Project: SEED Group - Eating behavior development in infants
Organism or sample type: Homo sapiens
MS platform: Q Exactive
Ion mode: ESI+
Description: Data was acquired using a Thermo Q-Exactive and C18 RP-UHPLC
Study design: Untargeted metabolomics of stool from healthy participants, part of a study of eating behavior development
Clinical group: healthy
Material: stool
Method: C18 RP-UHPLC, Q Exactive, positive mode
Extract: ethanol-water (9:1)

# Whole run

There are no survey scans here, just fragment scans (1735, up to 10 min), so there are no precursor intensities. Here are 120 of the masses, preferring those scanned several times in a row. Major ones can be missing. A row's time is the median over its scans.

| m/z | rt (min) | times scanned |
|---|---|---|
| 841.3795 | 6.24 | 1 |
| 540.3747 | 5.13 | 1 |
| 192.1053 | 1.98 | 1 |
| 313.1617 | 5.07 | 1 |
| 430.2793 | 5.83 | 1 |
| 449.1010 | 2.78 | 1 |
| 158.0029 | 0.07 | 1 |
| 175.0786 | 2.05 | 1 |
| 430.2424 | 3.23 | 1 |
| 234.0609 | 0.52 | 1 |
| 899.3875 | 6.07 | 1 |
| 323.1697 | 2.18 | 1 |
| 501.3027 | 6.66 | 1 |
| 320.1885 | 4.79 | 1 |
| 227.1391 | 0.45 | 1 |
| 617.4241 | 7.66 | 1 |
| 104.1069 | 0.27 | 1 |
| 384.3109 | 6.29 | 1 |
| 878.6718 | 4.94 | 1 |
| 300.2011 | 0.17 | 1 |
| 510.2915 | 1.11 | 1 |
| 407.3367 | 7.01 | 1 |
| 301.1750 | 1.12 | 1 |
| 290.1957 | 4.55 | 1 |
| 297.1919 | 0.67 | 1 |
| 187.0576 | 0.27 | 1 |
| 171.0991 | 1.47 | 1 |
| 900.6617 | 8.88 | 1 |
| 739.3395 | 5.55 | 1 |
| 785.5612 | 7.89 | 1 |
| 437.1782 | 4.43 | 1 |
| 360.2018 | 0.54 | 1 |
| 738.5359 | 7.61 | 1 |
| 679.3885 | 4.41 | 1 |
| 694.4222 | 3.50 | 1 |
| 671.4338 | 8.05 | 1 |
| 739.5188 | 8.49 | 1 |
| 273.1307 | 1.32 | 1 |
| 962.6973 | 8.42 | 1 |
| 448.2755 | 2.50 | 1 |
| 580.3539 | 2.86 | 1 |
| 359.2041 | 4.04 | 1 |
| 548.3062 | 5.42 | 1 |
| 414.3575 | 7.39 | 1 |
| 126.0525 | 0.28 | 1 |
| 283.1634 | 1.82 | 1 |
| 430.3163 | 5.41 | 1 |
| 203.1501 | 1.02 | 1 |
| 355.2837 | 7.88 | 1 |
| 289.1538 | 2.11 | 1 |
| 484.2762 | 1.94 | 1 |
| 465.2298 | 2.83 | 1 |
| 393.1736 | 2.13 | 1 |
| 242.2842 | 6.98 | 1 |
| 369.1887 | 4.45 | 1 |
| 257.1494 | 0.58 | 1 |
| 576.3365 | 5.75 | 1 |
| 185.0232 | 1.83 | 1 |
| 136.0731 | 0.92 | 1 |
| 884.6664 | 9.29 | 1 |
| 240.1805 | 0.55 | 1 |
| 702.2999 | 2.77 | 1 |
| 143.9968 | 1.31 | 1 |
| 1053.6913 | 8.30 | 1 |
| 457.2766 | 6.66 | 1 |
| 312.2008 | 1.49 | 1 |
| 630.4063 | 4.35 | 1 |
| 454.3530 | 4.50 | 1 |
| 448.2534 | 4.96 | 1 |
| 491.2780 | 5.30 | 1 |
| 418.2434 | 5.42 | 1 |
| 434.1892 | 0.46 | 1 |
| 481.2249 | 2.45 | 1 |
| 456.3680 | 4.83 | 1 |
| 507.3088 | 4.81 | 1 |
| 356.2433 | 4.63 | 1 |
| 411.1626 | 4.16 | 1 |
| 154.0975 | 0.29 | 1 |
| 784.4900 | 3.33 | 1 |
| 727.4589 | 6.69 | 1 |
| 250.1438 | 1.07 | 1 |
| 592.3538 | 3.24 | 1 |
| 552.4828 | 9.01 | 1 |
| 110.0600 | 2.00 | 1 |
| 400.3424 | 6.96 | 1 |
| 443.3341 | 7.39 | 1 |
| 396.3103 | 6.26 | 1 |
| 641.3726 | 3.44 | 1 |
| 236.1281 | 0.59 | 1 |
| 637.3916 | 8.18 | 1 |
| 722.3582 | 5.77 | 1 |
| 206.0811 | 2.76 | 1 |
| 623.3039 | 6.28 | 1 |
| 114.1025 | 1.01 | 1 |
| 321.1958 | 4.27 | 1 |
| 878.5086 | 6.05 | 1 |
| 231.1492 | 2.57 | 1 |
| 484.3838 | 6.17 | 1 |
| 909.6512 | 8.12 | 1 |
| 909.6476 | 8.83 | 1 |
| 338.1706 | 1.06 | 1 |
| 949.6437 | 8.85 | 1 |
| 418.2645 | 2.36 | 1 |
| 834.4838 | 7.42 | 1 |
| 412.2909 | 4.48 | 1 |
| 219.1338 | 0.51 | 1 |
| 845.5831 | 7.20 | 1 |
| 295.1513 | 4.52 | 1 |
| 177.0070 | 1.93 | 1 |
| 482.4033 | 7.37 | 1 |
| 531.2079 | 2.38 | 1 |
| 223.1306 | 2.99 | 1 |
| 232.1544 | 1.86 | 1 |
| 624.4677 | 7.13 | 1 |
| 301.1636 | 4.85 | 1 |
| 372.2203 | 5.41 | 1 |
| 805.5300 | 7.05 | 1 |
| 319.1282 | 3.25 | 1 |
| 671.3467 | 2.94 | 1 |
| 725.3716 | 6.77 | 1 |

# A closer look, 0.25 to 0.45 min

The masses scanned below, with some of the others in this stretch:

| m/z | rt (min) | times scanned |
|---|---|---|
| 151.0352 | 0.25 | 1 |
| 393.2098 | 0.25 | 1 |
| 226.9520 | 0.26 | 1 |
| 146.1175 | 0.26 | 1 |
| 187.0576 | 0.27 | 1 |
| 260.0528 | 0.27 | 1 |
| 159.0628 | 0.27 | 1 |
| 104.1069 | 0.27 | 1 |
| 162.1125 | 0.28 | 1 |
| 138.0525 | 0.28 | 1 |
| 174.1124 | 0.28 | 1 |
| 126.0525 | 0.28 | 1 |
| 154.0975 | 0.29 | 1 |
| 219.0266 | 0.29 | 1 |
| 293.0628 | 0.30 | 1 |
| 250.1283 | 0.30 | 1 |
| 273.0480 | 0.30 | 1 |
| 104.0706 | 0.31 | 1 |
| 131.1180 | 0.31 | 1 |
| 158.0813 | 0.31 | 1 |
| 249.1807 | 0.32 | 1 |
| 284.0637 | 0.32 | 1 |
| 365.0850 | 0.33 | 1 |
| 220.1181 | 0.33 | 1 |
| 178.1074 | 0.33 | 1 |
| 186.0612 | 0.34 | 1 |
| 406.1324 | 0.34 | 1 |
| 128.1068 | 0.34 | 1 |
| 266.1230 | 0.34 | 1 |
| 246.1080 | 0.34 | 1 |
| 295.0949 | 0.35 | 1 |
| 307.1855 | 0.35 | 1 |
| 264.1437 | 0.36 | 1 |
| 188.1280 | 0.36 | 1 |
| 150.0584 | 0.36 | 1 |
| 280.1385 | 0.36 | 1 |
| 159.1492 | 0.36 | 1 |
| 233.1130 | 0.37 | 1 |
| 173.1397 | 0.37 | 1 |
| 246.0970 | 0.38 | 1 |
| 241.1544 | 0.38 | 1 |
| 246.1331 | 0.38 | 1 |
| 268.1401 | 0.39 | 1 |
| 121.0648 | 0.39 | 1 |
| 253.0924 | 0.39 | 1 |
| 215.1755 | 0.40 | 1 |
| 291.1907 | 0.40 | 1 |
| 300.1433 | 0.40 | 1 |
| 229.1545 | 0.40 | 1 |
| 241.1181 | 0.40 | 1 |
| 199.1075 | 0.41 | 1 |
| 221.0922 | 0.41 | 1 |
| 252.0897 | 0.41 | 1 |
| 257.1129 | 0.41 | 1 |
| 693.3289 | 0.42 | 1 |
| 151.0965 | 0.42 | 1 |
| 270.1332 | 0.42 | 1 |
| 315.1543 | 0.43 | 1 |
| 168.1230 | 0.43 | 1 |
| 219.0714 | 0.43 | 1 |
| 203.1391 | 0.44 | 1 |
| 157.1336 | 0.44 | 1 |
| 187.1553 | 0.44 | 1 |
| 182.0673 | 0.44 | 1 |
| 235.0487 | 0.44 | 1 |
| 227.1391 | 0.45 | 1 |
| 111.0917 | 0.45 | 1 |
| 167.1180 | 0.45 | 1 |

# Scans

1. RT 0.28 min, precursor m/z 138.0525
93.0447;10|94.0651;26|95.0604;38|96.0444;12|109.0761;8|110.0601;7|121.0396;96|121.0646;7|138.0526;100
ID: The ion is C5H9NNaO2+. Another ion of the same compound would help confirm this.

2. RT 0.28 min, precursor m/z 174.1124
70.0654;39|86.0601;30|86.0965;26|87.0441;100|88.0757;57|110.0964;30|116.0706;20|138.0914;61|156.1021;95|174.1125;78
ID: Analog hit: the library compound | CC(CO)NCCCC(=O)O | [M+H]+ | delta +12.0000 | +C. Formula C8H15NO3, [M+H]+. Treat the relationship as a lead only.
Annotated peaks: 174.1125 = C8H16NO3+ (precursor) | 156.1021 = C8H14NO2+ | 138.0914 = C8H12NO+ | 116.0706 = C5H10NO2+ | 110.0964 = C7H12N+ | 88.0757 = C4H10NO+ | 87.0441 = C4H7O2+ | 86.0601 = C4H8NO+ | 70.0654 = C4H8N+

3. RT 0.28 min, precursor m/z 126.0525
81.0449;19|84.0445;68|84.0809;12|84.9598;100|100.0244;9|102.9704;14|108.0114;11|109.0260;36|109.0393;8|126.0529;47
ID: The ion is C4H9NNaO2+. Another ion of the same compound would help confirm this.

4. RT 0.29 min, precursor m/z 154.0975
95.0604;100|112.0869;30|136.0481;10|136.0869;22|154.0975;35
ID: The ion is C7H12N3O+. Confidence 1.00.
Annotated peaks: 154.0975 = C7H12N3O+ (precursor) | 136.0869 = C7H10N3+ | 112.0869 = C5H10N3+ | 95.0604 = C5H7N2+

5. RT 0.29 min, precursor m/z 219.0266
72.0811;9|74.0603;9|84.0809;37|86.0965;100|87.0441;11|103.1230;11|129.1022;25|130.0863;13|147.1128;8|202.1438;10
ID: By mass alone: 74.0603 C3H8NO+.

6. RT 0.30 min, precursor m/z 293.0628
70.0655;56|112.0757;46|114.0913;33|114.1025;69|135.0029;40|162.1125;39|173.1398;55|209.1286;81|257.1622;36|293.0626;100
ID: By mass alone: 114.1025 C5H12N3+, 112.0757 C6H10NO+, 70.0655 C4H8N+. Commonly read as 70.0655 (proline immonium), though other structures fit.

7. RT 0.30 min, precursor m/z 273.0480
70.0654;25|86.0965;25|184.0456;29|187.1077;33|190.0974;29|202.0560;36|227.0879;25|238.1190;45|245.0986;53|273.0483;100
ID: By mass alone: 70.0654 C4H8N+. Commonly read as 70.0654 (proline immonium), though other structures fit.

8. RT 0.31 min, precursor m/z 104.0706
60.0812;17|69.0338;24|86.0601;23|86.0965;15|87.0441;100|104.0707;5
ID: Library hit: gamma-Aminobutyric acid; C4H9NO2; [M+H]+; NCCCC(=O)O. The spectrum does not separate it from 3-aminoisobutanoic acid (CC(CN)C(=O)O). Compound class: Carboxylic acids and derivatives.
Annotated peaks: 104.0707 = C4H10NO2+ (precursor) | 87.0441 = C4H7O2+ | 86.0601 = C4H8NO+ | 69.0338 = C4H5O+ | 60.0812 = C3H10N+

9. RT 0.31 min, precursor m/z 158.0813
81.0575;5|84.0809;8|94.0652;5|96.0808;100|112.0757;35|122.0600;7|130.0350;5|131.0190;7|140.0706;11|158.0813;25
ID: C7H12NO3+; most likely C7H11NO3 as [M+H]+. No structure assigned. Confidence 0.70.
Annotated peaks: 158.0813 = C7H12NO3+ (precursor) | 140.0706 = C7H10NO2+ | 122.0600 = C7H8NO+ | 112.0757 = C6H10NO+ | 96.0808 = C6H10N+ | 94.0652 = C6H8N+ | 84.0809 = C5H10N+

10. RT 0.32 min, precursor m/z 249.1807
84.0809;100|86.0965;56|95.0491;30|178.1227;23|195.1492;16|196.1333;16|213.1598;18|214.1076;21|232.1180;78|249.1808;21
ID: C11H25N2O4+; most likely C11H24N2O4 as [M+H]+. No structure assigned. Confidence 0.94.
Annotated peaks: 249.1808 = C11H25N2O4+ (precursor) | 213.1598 = C11H21N2O2+ | 196.1333 = C11H18NO2+ | 195.1492 = C11H19N2O+ | 178.1227 = C11H16NO+ | 95.0491 = C6H7O+ | 86.0965 = C5H12N+ | 84.0809 = C5H10N+

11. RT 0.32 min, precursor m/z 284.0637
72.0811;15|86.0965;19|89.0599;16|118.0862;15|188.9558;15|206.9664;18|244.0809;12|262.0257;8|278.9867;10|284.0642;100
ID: By mass alone: 118.0862 C5H12NO2+, 89.0599 C4H9O2+, 72.0811 C4H10N+. Commonly read as 89.0599 (polyethylene glycol unit), though other structures fit.

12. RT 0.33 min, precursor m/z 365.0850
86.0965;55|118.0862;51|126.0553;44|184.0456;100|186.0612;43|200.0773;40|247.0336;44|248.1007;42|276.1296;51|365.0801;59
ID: By mass alone: 126.0553 C6H8NO2+, 118.0862 C5H12NO2+, 86.0965 C5H12N+. Commonly read as 86.0965 (leucine or isoleucine immonium), though other structures fit.

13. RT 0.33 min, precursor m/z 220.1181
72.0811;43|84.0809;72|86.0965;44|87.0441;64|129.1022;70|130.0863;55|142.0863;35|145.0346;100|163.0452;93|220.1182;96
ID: C9H18NO5+; most likely C9H17NO5 as [M+H]+. No structure assigned. Confidence 0.96.
Annotated peaks: 220.1182 = C9H18NO5+ (precursor) | 142.0863 = C7H12NO2+ | 130.0863 = C6H12NO2+ | 87.0441 = C4H7O2+ | 86.0965 = C5H12N+ | 84.0809 = C5H10N+ | 72.0811 = C4H10N+

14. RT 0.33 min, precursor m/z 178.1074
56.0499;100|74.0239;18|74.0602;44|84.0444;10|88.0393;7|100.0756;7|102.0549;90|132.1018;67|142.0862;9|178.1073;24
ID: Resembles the [M+H]+ spectrum of threonine (CC(O)C(N)C(=O)O, m/z 120.0655); the precursor differs by +C3H6O. Formula C7H15NO4, [M+H]+. The link is tentative.
Annotated peaks: 178.1073 = C7H16NO4+ (precursor) | 142.0862 = C7H12NO2+ | 132.1018 = C6H14NO2+ | 102.0549 = C4H8NO2+ | 84.0444 = C4H6NO+ | 74.0602 = C3H8NO+ | 74.0239 = C2H4NO2+ | 56.0499 = C3H6N+

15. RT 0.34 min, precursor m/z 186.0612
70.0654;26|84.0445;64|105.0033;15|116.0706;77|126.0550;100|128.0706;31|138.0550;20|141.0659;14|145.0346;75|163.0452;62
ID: By mass alone: 116.0706 C5H10NO2+.

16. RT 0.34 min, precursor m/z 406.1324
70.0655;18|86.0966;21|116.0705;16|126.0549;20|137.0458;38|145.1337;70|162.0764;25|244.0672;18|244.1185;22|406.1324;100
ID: By mass alone: 145.1337 C7H17N2O+, 137.0458 C5H5N4O+, 116.0705 C5H10NO2+, 86.0966 C5H12N+, 70.0655 C4H8N+. Commonly read as 86.0966 (leucine or isoleucine immonium), 70.0655 (proline immonium), though other structures fit.

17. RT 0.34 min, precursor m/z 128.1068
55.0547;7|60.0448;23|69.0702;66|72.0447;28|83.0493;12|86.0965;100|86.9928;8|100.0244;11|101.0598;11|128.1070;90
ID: The ion is C7H14NO+. Possibly formed in the source. Confidence 1.00.
Annotated peaks: 128.1070 = C7H14NO+ (precursor) | 86.0965 = C5H12N+ | 83.0493 = C5H7O+ | 72.0447 = C3H6NO+ | 69.0702 = C5H9+ | 60.0448 = C2H6NO+ | 55.0547 = C4H7+

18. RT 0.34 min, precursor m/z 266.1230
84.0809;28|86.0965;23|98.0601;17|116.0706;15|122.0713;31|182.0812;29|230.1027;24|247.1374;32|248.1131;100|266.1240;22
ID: C10H20NO7+; most likely C10H19NO7 as [M+H]+. No structure assigned. Confidence 0.94. Likely class: Carboxylic acids and derivatives.
Candidates for C10H19NO7 [M+H]+, with the chance of each: 1-[(3-carboxypropyl)amino]-1-deoxy-fructofuranose, O=C(O)CCCNCC1(O)OC(CO)C(O)C1O (37%) | O=C(O)CCCNCC1(O)OCC(O)C(O)C1O (3%) | not listed (60%)
Annotated peaks: 266.1240 = C10H20NO7+ (precursor) | 248.1131 = C10H18NO6+ | 230.1027 = C10H16NO5+ | 182.0812 = C9H12NO3+ | 116.0706 = C5H10NO2+ | 98.0601 = C5H8NO+ | 86.0965 = C5H12N+ | 84.0809 = C5H10N+

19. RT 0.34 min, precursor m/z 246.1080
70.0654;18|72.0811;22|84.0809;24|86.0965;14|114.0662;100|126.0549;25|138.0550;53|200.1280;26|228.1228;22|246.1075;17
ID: Tentative composition C9H16N3O5+. Confidence 0.63.
Annotated peaks: 246.1075 = C9H16N3O5+ (precursor) | 138.0550 = C7H8NO2+ | 126.0549 = C6H8NO2+ | 114.0662 = C4H8N3O+ | 86.0965 = C5H12N+ | 84.0809 = C5H10N+ | 72.0811 = C4H10N+ | 70.0654 = C4H8N+

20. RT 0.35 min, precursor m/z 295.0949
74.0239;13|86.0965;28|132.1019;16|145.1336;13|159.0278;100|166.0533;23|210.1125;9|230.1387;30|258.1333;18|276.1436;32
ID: Mass differences fit C5H7NO3 to 166.0533. By mass alone: 145.1336 C7H17N2O+, 132.1019 C6H14NO2+, 86.0965 C5H12N+, 74.0239 C2H4NO2+. Commonly read as 86.0965 (leucine or isoleucine immonium), though other structures fit.

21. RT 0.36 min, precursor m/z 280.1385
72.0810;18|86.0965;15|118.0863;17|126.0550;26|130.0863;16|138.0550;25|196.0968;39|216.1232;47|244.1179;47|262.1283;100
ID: C11H22NO7+; most likely C11H21NO7 as [M+H]+. No structure assigned. Confidence 0.95. Likely class: Carboxylic acids and derivatives.
Candidates for C11H21NO7 [M+H]+, with the chance of each: N-(1-Deoxy-1-fructosyl)valine, CC(C)C(NCC1(O)OC(CO)C(O)C1O)C(=O)O (15%) | CC(C)C(NCC(=O)C(O)C(O)C(O)CO)C(=O)O (8%) | N-(1-deoxy-fructopyranos-1-yl)-valine betaine, CC(C)C(NCC1(O)OCC(O)C(O)C1O)C(=O)O (7%) | not listed (70%)
Annotated peaks: 262.1283 = C11H20NO6+ | 244.1179 = C11H18NO5+ | 216.1232 = C10H18NO4+ | 196.0968 = C10H14NO3+ | 138.0550 = C7H8NO2+ | 130.0863 = C6H12NO2+ | 126.0550 = C6H8NO2+ | 118.0863 = C5H12NO2+ | 86.0965 = C5H12N+ | 72.0810 = C4H10N+

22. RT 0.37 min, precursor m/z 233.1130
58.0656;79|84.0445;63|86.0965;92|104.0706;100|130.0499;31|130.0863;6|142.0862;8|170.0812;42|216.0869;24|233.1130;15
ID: Likely gamma-Glutamyl-2-aminobutyric acid, CCC(NC(=O)CCC(N)C(=O)O)C(=O)O (C9H16N2O5, [M+H]+). Confidence 0.79.
Candidates for C9H16N2O5 [M+H]+, with the chance of each: gamma-Glutamyl-2-aminobutyric acid, CCC(NC(=O)CCC(N)C(=O)O)C(=O)O (79%) | not listed (21%)
Annotated peaks: 233.1130 = C9H17N2O5+ (precursor) | 216.0869 = C9H14NO5+ | 170.0812 = C8H12NO3+ | 142.0862 = C7H12NO2+ | 130.0863 = C6H12NO2+ | 130.0499 = C5H8NO3+ | 104.0706 = C4H10NO2+ | 86.0965 = C5H12N+ | 84.0445 = C4H6NO+ | 58.0656 = C3H8N+

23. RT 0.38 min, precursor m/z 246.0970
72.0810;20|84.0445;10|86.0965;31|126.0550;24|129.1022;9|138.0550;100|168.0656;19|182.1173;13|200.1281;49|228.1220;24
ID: The ion is C10H16NO6+. Confidence 0.95.
Annotated peaks: 168.0656 = C8H10NO3+ | 138.0550 = C7H8NO2+ | 126.0550 = C6H8NO2+ | 86.0965 = C5H12N+ | 84.0445 = C4H6NO+ | 72.0810 = C4H10N+

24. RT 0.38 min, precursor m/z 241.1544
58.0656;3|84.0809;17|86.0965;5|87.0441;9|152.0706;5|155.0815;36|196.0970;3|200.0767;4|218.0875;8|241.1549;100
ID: The ion is C12H21N2O3+. Confidence 0.98.
Annotated peaks: 241.1549 = C12H21N2O3+ (precursor) | 196.0970 = C10H14NO3+ | 155.0815 = C7H11N2O2+ | 152.0706 = C8H10NO2+ | 87.0441 = C4H7O2+ | 86.0965 = C5H12N+ | 84.0809 = C5H10N+ | 58.0656 = C3H8N+

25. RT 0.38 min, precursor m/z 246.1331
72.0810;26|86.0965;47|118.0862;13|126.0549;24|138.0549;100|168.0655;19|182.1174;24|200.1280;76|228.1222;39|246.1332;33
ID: The ion is C11H20NO5+. Confidence 0.98.
Annotated peaks: 246.1332 = C11H20NO5+ (precursor) | 228.1222 = C11H18NO4+ | 200.1280 = C10H18NO3+ | 182.1174 = C10H16NO2+ | 168.0655 = C8H10NO3+ | 126.0549 = C6H8NO2+ | 118.0862 = C5H12NO2+ | 86.0965 = C5H12N+ | 72.0810 = C4H10N+

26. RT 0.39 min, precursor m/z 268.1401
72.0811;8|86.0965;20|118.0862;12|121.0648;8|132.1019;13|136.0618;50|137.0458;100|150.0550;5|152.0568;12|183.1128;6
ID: C11H18N5O3+; most likely C11H17N5O3 as [M+H]+. No structure assigned. Confidence 0.87. Likely class: Carboxylic acids and derivatives.
Annotated peaks: 183.1128 = C9H15N2O2+ | 152.0568 = C5H6N5O+ | 150.0550 = C8H8NO2+ | 137.0458 = C5H5N4O+ | 136.0618 = C5H6N5+ | 132.1019 = C6H14NO2+ | 121.0648 = C8H9O+ | 118.0862 = C5H12NO2+ | 86.0965 = C5H12N+ | 72.0811 = C4H10N+

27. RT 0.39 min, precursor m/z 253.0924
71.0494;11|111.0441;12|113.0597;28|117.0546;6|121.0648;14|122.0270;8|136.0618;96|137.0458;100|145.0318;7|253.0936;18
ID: Tentatively Deoxyinosine, O=c1[nH]cnc2c1ncn2C1CC(O)C(CO)O1 or a related isomer (C10H12N4O4, [M+H]+). Confidence 0.54.
Candidates for C10H12N4O4 [M+H]+, with the chance of each: Deoxyinosine, O=c1[nH]cnc2c1ncn2C1CC(O)C(CO)O1 (20%) | not listed (80%)
Annotated peaks: 253.0936 = C10H13N4O4+ (precursor) | 137.0458 = C5H5N4O+ | 121.0648 = C8H9O+ | 117.0546 = C5H9O3+ | 113.0597 = C6H9O2+ | 111.0441 = C6H7O2+ | 71.0494 = C4H7O+

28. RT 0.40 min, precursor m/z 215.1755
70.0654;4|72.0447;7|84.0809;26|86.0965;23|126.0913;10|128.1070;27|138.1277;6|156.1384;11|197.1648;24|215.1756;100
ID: C11H23N2O2+; most likely C11H22N2O2 as [M+H]+. No structure assigned. Confidence 0.98. Likely class: Carboxylic acids and derivatives.
Candidates for C11H22N2O2 [M+H]+, with the chance of each: CCCC(=O)NCCCCCNC(C)=O (in silico) (9%) | CC(=O)NCCCCCNC(C)C(C)=O (in silico) (3%) | not listed (88%)
Annotated peaks: 215.1756 = C11H23N2O2+ (precursor) | 197.1648 = C11H21N2O+ | 156.1384 = C9H18NO+ | 138.1277 = C9H16N+ | 128.1070 = C7H14NO+ | 126.0913 = C7H12NO+ | 86.0965 = C5H12N+ | 84.0809 = C5H10N+ | 72.0447 = C3H6NO+ | 70.0654 = C4H8N+

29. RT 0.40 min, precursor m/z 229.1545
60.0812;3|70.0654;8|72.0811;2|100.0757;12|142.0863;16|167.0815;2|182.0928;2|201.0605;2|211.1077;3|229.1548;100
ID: Tentative composition C11H21N2O3+. Confidence 0.59.
Annotated peaks: 229.1548 = C11H21N2O3+ (precursor) | 182.0928 = C10H14O3+• | 167.0815 = C8H11N2O2+ | 142.0863 = C7H12NO2+ | 100.0757 = C5H10NO+ | 72.0811 = C4H10N+ | 70.0654 = C4H8N+ | 60.0812 = C3H10N+

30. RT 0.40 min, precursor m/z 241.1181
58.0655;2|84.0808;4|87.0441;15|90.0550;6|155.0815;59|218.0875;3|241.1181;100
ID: The ion is C11H17N2O4+. Confidence 0.99.
Annotated peaks: 241.1181 = C11H17N2O4+ (precursor) | 155.0815 = C7H11N2O2+ | 90.0550 = C3H8NO2+ | 87.0441 = C4H7O2+ | 84.0808 = C5H10N+ | 58.0655 = C3H8N+

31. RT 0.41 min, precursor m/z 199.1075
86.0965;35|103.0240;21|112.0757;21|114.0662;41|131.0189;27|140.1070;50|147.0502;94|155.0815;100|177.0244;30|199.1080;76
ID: C9H15N2O3+; most likely C9H14N2O3 as [M+H]+. No structure assigned.

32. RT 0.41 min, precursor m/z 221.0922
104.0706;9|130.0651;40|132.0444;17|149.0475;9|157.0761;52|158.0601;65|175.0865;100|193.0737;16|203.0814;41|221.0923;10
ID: [M+H]+ of C11H12N2O3; best candidate, uncertain: Oxindolylalanine, NC(CC1C(=O)Nc2ccccc21)C(=O)O. Confidence 0.60.
Candidates for C11H12N2O3 [M+H]+, with the chance of each: Oxindolylalanine, NC(CC1C(=O)Nc2ccccc21)C(=O)O (60%) | O=C(O)C1CC2c3ccccc3NOC2N1 (4%) | 2-(3-amino-2-oxo-3,4-dihydro-1H-quinolin-4-yl)acetic acid, NC1C(=O)Nc2ccccc2C1CC(=O)O (4%) | O=C(O)C1CC2(O)c3ccccc3NC2N1 (3%) | not listed (29%)
Annotated peaks: 221.0923 = C11H13N2O3+ (precursor) | 203.0814 = C11H11N2O2+ | 193.0737 = C10H11NO3+• | 175.0865 = C10H11N2O+ | 158.0601 = C10H8NO+ | 157.0761 = C10H9N2+ | 132.0444 = C8H6NO+ | 130.0651 = C9H8N+

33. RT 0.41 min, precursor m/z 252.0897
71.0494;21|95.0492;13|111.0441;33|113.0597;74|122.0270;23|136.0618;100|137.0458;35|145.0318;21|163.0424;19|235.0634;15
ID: Mass differences fit NH3 to 235.0634. By mass alone: 137.0458 C5H5N4O+, 136.0618 C5H6N5+, 113.0597 C6H9O2+, 95.0492 C6H7O+, 71.0494 C4H7O+. Commonly read as 136.0618 (protonated adenine), though other structures fit.

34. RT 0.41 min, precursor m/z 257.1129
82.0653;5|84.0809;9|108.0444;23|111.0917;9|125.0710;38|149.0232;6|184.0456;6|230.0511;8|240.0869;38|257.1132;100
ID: [M+H]+ of C11H16N2O5; best candidate, uncertain: 1-(beta-Ribofuranosyl)-1,4-dihydronicotinamide, NC(=O)C1=CN(C2OC(CO)C(O)C2O)C=CC1. Confidence 0.55.
Candidates for C11H16N2O5 [M+H]+, with the chance of each: 1-(beta-Ribofuranosyl)-1,4-dihydronicotinamide, NC(=O)C1=CN(C2OC(CO)C(O)C2O)C=CC1 (55%) | NC(=O)C1=CN(C2(O)COC(CO)C2O)C=CC1 (4%) | not listed (41%)
Annotated peaks: 257.1132 = C11H17N2O5+ (precursor) | 240.0869 = C11H14NO5+ | 149.0232 = C8H5O3+ | 125.0710 = C6H9N2O+ | 111.0917 = C6H11N2+ | 108.0444 = C6H6NO+ | 84.0809 = C5H10N+ | 82.0653 = C5H8N+

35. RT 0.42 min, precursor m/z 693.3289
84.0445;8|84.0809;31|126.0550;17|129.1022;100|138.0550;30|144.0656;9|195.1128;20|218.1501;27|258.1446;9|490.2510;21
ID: C28H49N6O14+; most likely C28H48N6O14 as [M+H]+. No structure assigned. Confidence 1.00. Likely class: Carboxylic acids and derivatives.
Candidates for C28H48N6O14 [M+H]+, with the chance of each: CC(=O)NC1C(O)OC(CO)C(O)C1OC(C)C(=O)NC(C)C(=O)NC(CCC(=O)NC(CCCCN)C(=O)NC(C)C(=O)O)C(=O)O (49%) | not listed (51%)
Annotated peaks: 490.2510 = C20H36N5O9+ | 258.1446 = C11H20N3O4+ | 218.1501 = C9H20N3O3+ | 195.1128 = C10H15N2O2+ | 144.0656 = C6H10NO3+ | 138.0550 = C7H8NO2+ | 129.1022 = C6H13N2O+ | 126.0550 = C6H8NO2+ | 84.0809 = C5H10N+ | 84.0445 = C4H6NO+

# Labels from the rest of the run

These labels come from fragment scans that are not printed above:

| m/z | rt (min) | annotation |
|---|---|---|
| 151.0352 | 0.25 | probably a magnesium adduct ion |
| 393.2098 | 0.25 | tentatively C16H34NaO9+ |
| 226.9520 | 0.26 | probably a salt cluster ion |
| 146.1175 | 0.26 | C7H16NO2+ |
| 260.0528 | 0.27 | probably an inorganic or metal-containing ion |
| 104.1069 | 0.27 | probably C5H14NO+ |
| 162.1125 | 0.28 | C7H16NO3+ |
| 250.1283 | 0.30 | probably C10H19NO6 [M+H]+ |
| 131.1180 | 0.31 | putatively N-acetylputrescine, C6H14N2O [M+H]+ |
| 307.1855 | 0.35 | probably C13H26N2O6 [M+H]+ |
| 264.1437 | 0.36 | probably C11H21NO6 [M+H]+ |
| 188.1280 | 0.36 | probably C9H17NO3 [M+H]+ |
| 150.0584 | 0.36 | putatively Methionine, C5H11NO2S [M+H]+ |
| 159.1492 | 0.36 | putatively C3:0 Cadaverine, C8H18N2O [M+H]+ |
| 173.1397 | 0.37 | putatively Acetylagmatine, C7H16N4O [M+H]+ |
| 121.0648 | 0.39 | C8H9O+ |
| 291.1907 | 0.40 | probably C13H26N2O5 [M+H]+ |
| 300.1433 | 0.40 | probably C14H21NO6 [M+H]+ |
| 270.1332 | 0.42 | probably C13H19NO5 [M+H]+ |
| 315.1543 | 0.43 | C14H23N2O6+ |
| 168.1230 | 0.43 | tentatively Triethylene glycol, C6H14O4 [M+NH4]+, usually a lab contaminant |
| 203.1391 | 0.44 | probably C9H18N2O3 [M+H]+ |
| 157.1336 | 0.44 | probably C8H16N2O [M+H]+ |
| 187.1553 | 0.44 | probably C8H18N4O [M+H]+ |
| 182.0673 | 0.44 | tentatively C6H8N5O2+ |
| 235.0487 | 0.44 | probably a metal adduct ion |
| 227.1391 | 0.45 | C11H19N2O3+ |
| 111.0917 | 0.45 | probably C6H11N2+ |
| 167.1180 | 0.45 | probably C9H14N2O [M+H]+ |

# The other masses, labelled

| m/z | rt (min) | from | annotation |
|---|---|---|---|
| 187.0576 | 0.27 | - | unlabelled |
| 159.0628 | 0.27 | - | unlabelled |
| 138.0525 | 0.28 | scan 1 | probably C5H9NNaO2+ |
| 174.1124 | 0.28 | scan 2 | probably C8H15NO3 [M+H]+ |
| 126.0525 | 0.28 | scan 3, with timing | probably [M+Na]+ of the molecule that gives 104.0706 (putatively gamma-Aminobutyric acid or an isomer) |
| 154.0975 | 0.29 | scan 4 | C7H12N3O+ |
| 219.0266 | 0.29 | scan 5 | unlabelled |
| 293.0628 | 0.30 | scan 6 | unlabelled |
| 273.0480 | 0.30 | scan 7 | unlabelled |
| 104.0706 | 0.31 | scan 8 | putatively gamma-Aminobutyric acid or an isomer, C4H9NO2 [M+H]+ |
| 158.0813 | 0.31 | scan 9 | probably C7H11NO3 [M+H]+ |
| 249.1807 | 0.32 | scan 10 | probably C11H24N2O4 [M+H]+ |
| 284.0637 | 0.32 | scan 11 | unlabelled |
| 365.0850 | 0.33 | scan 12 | unlabelled |
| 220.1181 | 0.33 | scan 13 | probably C9H17NO5 [M+H]+ |
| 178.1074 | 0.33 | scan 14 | probably C7H15NO4 [M+H]+ |
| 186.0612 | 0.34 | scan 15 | unlabelled |
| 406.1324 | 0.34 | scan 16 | unlabelled |
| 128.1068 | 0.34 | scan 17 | C7H14NO+ |
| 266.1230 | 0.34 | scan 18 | probably C10H19NO7 [M+H]+ |
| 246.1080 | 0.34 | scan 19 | tentatively C9H16N3O5+ |
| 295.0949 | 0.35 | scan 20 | unlabelled |
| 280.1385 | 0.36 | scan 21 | probably C11H21NO7 [M+H]+ |
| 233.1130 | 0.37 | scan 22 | likely gamma-Glutamyl-2-aminobutyric acid, C9H16N2O5 [M+H]+ |
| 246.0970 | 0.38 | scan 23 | C10H16NO6+ |
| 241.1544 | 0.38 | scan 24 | C12H21N2O3+ |
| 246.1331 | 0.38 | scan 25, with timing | probably [M+H-H2O]+ of the molecule that gives 264.1437 (C11H21NO6) |
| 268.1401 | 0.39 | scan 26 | probably C11H17N5O3 [M+H]+ |
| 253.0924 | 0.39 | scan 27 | tentatively Deoxyinosine or an isomer, C10H12N4O4 [M+H]+ |
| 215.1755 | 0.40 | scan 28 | probably C11H22N2O2 [M+H]+ |
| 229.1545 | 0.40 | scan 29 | tentatively C11H21N2O3+ |
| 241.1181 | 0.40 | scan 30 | C11H17N2O4+ |
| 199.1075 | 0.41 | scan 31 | probably C9H14N2O3 [M+H]+ |
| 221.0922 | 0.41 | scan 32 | tentatively Oxindolylalanine, C11H12N2O3 [M+H]+ |
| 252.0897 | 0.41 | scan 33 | unlabelled |
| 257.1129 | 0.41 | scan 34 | tentatively 1-(beta-Ribofuranosyl)-1,4-dihydronicotinamide, C11H16N2O5 [M+H]+ |
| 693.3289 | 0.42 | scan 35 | probably C28H48N6O14 [M+H]+ |
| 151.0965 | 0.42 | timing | probably [M+H]+ of the molecule that gives 168.1230 (tentatively Triethylene glycol), usually a lab contaminant |
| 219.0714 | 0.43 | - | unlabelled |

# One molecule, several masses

- At 0.31 min, 2 masses probably come from one molecule, putatively gamma-Aminobutyric acid or an isomer (C4H9NO2): 104.0706 [M+H]+ and 126.0525 [M+Na]+.
- At 0.36 min, 2 masses probably come from one molecule, C11H21NO6: 264.1437 [M+H]+ and 246.1331 [M+H-H2O]+.
- At 0.43 min, 2 masses probably come from one molecule, tentatively Triethylene glycol (C6H14O4), usually a lab contaminant: 168.1230 [M+NH4]+ and 151.0965 [M+H]+.